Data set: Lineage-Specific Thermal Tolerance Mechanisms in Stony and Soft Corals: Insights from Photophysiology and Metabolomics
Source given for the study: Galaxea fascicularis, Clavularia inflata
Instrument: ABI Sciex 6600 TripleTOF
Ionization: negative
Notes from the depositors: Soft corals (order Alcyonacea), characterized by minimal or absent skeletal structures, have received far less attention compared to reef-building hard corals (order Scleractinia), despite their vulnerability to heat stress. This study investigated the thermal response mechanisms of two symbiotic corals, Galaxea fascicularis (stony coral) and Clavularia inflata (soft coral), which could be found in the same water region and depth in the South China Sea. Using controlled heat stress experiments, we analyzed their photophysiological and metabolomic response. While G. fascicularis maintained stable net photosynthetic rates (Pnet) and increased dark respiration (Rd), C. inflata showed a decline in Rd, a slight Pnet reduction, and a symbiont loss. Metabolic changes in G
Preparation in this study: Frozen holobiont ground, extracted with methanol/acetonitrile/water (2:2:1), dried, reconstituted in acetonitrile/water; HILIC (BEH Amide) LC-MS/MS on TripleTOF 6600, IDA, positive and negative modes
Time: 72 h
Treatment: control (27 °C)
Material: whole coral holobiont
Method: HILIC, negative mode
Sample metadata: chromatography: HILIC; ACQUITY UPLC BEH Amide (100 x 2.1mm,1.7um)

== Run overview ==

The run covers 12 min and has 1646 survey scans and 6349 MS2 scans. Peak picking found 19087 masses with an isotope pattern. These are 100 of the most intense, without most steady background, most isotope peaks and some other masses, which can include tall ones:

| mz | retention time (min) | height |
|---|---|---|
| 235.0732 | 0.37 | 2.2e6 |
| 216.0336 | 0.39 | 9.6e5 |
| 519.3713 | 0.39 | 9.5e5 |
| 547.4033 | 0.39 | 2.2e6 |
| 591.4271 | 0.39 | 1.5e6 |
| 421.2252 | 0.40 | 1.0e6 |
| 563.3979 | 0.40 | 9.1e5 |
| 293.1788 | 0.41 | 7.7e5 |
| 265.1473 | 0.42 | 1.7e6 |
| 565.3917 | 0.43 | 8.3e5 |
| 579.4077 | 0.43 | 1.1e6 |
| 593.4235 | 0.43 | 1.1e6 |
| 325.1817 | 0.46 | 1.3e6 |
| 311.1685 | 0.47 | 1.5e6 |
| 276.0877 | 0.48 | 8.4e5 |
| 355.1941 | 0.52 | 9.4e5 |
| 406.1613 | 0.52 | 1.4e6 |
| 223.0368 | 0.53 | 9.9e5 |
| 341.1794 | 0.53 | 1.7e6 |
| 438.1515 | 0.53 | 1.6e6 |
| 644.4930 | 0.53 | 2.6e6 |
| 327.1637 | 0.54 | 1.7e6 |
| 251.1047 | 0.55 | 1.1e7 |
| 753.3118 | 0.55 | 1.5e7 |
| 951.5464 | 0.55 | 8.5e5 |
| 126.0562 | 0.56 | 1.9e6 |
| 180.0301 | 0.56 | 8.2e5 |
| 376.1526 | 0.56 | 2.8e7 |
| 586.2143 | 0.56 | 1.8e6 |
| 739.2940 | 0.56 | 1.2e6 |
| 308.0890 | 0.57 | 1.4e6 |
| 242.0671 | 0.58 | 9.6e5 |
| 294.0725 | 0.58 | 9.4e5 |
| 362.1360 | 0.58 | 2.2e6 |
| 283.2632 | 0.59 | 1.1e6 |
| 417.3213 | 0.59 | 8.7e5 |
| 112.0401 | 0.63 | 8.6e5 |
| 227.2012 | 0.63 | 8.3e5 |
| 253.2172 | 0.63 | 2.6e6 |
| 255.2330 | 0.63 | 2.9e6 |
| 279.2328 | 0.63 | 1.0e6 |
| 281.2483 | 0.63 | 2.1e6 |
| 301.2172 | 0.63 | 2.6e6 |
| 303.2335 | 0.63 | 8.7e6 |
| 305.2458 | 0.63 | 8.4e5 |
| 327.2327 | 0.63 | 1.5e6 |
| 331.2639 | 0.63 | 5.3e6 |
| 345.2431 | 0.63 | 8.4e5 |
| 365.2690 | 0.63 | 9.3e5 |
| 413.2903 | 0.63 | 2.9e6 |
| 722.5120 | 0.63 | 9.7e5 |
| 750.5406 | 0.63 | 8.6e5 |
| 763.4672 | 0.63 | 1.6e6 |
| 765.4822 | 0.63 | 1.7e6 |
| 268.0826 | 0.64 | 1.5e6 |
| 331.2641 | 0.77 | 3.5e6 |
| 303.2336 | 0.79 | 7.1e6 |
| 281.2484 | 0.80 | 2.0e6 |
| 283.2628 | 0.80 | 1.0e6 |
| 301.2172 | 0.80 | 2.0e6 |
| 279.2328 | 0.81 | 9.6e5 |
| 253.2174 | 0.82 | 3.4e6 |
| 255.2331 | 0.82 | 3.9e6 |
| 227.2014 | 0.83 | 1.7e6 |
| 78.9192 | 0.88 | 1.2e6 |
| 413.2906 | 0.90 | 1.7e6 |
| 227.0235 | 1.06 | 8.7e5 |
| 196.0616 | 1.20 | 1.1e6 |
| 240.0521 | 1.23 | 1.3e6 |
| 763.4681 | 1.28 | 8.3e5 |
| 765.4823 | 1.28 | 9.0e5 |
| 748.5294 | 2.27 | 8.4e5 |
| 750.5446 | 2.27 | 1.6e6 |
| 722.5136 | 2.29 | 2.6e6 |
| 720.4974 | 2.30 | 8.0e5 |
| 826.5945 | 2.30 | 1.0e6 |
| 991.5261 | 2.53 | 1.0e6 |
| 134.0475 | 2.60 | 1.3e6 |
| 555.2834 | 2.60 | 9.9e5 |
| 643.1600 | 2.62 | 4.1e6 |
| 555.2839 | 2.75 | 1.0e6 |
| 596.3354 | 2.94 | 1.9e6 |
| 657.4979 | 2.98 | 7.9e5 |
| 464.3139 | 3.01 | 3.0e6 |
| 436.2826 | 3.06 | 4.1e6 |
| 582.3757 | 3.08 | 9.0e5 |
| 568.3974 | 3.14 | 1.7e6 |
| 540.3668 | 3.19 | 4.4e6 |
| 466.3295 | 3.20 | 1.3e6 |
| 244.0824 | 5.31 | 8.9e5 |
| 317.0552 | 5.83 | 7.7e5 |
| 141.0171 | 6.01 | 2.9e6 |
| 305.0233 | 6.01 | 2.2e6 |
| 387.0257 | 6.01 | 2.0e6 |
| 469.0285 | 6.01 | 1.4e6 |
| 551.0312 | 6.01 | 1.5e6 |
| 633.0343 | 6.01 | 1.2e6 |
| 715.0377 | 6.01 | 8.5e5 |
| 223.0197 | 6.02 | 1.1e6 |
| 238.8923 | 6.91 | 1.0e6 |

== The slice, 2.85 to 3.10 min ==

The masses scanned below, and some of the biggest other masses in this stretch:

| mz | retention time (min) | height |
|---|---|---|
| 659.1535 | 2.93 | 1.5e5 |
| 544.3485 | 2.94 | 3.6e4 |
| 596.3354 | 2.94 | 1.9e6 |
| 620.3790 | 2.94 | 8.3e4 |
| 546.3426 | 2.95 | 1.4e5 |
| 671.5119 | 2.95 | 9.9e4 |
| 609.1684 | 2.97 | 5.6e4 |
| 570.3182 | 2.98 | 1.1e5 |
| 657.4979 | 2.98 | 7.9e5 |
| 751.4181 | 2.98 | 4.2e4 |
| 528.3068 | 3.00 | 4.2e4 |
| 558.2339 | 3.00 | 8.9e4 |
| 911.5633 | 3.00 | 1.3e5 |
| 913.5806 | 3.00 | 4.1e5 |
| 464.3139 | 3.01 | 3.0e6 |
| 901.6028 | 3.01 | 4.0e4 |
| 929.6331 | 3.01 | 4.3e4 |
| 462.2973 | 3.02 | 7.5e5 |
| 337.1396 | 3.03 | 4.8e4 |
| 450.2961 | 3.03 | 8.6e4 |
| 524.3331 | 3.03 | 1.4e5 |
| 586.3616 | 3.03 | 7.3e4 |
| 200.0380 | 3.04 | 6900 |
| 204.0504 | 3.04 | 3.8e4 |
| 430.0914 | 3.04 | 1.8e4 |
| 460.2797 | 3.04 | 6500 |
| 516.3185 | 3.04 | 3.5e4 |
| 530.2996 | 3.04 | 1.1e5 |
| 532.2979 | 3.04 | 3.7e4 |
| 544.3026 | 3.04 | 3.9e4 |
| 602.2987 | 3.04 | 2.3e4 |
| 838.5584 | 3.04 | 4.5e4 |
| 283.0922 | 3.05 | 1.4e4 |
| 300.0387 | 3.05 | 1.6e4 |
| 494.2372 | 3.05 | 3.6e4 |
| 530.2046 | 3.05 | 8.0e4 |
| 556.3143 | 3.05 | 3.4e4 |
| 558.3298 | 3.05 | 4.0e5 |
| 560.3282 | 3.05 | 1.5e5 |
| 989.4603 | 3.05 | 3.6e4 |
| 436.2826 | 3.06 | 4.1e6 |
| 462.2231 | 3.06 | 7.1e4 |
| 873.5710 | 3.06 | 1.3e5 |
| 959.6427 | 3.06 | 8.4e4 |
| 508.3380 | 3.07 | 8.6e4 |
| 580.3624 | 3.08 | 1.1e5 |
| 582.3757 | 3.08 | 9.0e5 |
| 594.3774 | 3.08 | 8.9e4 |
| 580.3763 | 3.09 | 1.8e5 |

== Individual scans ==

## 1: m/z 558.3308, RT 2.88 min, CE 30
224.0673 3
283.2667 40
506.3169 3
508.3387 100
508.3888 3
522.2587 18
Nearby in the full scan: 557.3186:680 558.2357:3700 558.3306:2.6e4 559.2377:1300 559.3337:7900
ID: Tentatively the lipid LPC 18:0 (C26H54NO7P, [M+Cl]-). (p = 0.66)

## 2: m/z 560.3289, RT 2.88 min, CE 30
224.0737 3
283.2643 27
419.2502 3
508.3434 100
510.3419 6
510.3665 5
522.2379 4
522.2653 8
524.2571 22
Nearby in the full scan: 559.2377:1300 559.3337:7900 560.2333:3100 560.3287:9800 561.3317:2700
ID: Ion formula probably C26H54ClNO7P-. What was isolated is the M+2 isotope of that ion.

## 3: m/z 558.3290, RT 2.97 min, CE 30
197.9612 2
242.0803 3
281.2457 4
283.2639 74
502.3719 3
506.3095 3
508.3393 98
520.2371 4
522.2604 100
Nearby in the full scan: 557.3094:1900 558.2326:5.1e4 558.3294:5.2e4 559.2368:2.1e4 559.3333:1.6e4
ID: Ion formula probably C26H54ClNO7P-. (p = 0.87). Class: Glycerophospholipids.
Peak formulas, by exact mass:
  283.2639: C18H35O2-

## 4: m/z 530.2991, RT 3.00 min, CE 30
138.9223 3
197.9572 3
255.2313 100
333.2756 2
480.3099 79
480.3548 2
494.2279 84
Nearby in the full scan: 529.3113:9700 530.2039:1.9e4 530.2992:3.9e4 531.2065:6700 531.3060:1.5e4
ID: Probably LPC 16:0, C24H50NO7P, as [M+Cl]-.

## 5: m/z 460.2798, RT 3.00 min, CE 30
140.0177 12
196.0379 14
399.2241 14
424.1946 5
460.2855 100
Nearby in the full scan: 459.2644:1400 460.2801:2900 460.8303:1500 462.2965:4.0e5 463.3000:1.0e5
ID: Composition C23H43NO6P-; not identified further. This scan alone may not settle the call.

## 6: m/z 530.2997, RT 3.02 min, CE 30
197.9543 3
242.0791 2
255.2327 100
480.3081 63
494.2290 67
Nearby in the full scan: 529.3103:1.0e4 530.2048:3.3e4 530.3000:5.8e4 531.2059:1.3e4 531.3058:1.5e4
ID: Probably LPC 16:0, C24H50NO7P, as [M+Cl]-. (p = 0.80).
Peak formulas, by exact mass:
  255.2327: C16H31O2-

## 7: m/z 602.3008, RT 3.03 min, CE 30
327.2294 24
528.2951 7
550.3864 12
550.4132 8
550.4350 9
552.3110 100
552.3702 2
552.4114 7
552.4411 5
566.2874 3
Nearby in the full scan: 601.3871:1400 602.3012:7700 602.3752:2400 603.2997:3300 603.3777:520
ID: Ion formula probably C30H50ClNO7P-.

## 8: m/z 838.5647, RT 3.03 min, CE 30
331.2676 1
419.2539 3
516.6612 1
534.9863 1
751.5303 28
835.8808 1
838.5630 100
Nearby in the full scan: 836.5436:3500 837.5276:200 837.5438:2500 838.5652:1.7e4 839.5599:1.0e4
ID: [M-H]- of PS 40:4, C46H82NO10P. (p = 0.99)

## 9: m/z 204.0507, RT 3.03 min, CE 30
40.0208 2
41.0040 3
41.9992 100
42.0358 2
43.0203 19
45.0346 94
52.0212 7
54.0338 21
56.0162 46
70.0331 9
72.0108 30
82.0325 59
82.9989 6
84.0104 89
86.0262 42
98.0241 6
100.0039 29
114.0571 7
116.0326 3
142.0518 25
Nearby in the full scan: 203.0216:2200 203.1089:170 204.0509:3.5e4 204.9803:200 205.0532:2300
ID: Ion C7H10NO6-, likely [M-H]- of C7H11NO6; structure open. (p = 0.98). Class: Carboxylic acids and derivatives.
Peak formulas, by exact mass:
  41.9992: CNO-
  43.0203: C2H3O-
  45.0346: C2H5O-
  54.0338: C3H4N-
  84.0104: C3H2NO2-
  86.0262: C3H4NO2-
  98.0241: C4H4NO2-
  100.0039: C3H2NO3-
  114.0571: C5H8NO2-
  142.0518: C6H8NO3-
Candidates for C7H11NO6 [M-H]-, with the chance of each:
  2-[(2-ethoxy-2-oxoacetyl)amino]-3-hydroxypropanoic acid, CCOC(=O)C(=O)NC(CO)C(=O)O (0.40)
  none of these (0.60)

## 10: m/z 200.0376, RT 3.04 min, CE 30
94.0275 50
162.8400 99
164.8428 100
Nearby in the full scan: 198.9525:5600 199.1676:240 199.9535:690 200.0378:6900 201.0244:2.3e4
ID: Ion formula probably C8H10NO3S-. Another ion of the same compound would help confirm this. Much of the strong signal is not assigned to this ion.

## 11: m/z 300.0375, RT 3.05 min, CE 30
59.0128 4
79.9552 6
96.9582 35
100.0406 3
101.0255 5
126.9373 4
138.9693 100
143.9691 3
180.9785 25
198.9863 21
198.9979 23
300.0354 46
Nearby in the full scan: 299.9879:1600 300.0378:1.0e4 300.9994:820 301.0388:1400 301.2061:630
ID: [M-H]- of C8H15NO9S; best candidate, uncertain: N-Acetylglucosamine 6-sulfate, CC(=O)NC1C(O)OC(COS(=O)(=O)O)C(O)C1O. (p = 0.57). Class: Organooxygen compounds.
Peak formulas, by exact mass:
  101.0255: C4H5O3-
  138.9693: C2H3O5S-
  300.0354: precursor
Candidates for C8H15NO9S [M-H]-, with the chance of each:
  N-Acetylglucosamine 6-sulfate, CC(=O)NC1C(O)OC(COS(=O)(=O)O)C(O)C1O (0.57)
  N-Acetylgalactosamine 6-sulfate, CC(=O)NC(C=O)C(O)C(O)C(O)COS(=O)(=O)O (0.03)
  none of these (0.40)

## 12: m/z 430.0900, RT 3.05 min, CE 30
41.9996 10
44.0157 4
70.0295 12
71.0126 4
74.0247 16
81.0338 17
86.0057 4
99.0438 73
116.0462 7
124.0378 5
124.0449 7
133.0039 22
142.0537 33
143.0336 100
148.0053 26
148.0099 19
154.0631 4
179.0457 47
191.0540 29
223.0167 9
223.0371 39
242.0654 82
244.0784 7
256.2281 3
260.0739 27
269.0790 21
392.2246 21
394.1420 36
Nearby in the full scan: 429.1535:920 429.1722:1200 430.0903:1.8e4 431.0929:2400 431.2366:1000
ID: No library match. Formula candidates: C16H20N3O9S-, score 0.19. Low-mass fragments fit 74.0247 C2H4NO2-, 70.0295 C3H4NO-. Commonly read as 74.0247 (glycinate), though other structures fit.

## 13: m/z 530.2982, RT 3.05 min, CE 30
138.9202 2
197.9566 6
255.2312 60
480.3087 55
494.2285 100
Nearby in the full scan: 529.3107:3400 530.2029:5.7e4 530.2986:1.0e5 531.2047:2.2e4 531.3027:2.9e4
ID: Composition C24H50ClNO7P-; not identified further. (p = 0.94). Class: Glycerophospholipids.
Peak formulas, by exact mass:
  255.2312: C16H31O2-

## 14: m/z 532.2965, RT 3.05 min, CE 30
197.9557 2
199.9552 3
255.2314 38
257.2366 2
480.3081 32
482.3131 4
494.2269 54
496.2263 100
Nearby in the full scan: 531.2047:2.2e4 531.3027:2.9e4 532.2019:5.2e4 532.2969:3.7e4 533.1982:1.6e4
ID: Ion formula probably C24H50ClNO7P-. What was isolated is the M+2 isotope of that ion. The spectrum may be mixed.

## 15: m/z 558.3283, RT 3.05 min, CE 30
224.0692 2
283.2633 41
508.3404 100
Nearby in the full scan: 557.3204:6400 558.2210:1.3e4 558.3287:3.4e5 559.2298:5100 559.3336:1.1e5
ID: Composition C26H54ClNO7P-; not identified further.

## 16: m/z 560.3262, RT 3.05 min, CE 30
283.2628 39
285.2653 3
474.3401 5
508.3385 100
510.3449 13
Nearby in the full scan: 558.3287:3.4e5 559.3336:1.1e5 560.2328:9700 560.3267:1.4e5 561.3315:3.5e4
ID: Ion formula probably C26H54ClNO7P-. What was isolated is the M+2 isotope of that ion. (p = 0.59)

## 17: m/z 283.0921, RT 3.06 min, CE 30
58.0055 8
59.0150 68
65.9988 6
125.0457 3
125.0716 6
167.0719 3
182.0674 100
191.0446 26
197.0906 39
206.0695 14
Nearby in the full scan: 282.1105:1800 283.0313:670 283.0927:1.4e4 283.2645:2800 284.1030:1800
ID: Ion formula probably C12H15N2O6-.

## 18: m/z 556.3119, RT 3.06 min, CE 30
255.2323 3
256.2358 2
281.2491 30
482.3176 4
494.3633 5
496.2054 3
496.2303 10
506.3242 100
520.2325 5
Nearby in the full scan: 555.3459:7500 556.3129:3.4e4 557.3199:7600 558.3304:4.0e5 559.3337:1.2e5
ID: Tentatively the lipid LPC 18:1 (C26H52NO7P, [M+Cl]-). This scan alone may not settle the call. (p = 0.53).
Peak formulas, by exact mass:
  281.2491: C18H33O2-

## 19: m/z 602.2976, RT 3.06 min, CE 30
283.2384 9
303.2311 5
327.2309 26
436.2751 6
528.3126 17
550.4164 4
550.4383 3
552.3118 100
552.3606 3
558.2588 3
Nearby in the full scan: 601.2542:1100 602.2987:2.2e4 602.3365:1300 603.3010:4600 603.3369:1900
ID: Ion formula probably C30H50ClNO7P-.

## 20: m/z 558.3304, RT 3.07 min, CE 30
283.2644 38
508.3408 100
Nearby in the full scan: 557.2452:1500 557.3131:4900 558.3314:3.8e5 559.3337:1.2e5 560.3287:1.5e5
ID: Composition C26H54ClNO7P-; not identified further.

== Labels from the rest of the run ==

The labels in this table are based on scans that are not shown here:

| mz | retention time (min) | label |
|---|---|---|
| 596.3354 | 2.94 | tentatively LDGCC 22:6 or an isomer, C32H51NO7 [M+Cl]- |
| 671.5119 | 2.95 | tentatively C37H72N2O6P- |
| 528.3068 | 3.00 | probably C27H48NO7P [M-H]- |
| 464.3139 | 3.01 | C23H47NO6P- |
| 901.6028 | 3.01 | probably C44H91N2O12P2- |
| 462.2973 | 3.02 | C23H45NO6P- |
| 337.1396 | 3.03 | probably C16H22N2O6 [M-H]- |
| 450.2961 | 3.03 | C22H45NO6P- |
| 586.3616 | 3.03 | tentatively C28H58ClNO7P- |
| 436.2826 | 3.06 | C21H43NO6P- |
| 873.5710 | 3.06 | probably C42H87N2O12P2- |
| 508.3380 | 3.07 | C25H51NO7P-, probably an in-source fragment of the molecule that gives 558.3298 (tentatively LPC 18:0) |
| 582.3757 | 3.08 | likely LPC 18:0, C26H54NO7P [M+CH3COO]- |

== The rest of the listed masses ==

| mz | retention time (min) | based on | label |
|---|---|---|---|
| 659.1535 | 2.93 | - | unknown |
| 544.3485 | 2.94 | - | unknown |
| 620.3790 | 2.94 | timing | probably [M+CH3COO]- of the molecule that gives 596.3354 (tentatively LDGCC 22:6 or an isomer) |
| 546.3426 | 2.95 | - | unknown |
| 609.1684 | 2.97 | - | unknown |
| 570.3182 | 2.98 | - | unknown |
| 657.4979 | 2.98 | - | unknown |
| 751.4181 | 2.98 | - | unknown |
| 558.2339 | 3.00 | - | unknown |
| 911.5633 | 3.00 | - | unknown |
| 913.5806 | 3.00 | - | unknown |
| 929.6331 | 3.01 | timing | probably [2M-H]- of the molecule that gives 464.3139 (C23H48NO6P) |
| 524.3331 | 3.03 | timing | probably [M+CH3COO]- of the molecule that gives 464.3139 (C23H48NO6P) |
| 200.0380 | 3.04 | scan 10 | tentatively C8H10NO3S- (the spectrum may be mixed) |
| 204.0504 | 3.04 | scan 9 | probably C7H11NO6 [M-H]- |
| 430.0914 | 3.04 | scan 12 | unknown |
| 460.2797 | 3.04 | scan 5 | probably C23H43NO6P- |
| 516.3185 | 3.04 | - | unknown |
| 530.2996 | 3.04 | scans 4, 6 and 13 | likely LPC 16:0, C24H50NO7P [M+Cl]- |
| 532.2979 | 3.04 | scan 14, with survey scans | probably an isotope peak of 530.2996 |
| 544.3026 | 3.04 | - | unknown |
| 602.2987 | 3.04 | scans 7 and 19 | tentatively C30H50ClNO7P- |
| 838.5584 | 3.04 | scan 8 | PS 40:4, C46H82NO10P [M-H]- |
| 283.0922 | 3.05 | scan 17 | tentatively C12H15N2O6- |
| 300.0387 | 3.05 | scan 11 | tentatively N-Acetylglucosamine 6-sulfate, C8H15NO9S [M-H]- |
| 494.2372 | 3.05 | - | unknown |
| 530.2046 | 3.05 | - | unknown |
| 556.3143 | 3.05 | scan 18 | tentatively LPC 18:1, C26H52NO7P [M+Cl]- |
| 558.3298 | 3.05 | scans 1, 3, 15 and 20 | tentatively LPC 18:0, C26H54NO7P [M+Cl]- |
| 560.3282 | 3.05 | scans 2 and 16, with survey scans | probably an isotope peak of 558.3298 |
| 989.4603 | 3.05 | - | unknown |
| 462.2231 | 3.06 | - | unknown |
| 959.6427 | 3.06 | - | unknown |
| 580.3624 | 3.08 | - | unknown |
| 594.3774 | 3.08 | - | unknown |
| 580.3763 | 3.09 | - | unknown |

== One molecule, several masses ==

- At 2.94 min, 2 masses probably come from one molecule, tentatively LDGCC 22:6 or an isomer (C32H51NO7): 596.3354 [M+Cl]- and 620.3790 [M+CH3COO]-.
- At 3.01 min, 3 masses probably come from one molecule, C23H48NO6P: 464.3139 [M-H]-, 524.3331 [M+CH3COO]- and 929.6331 [2M-H]-.
- At 3.05 min, 2 masses probably come from one molecule, tentatively LPC 18:0 (C26H54NO7P): 558.3298 [M+Cl]- and 508.3380 fragment.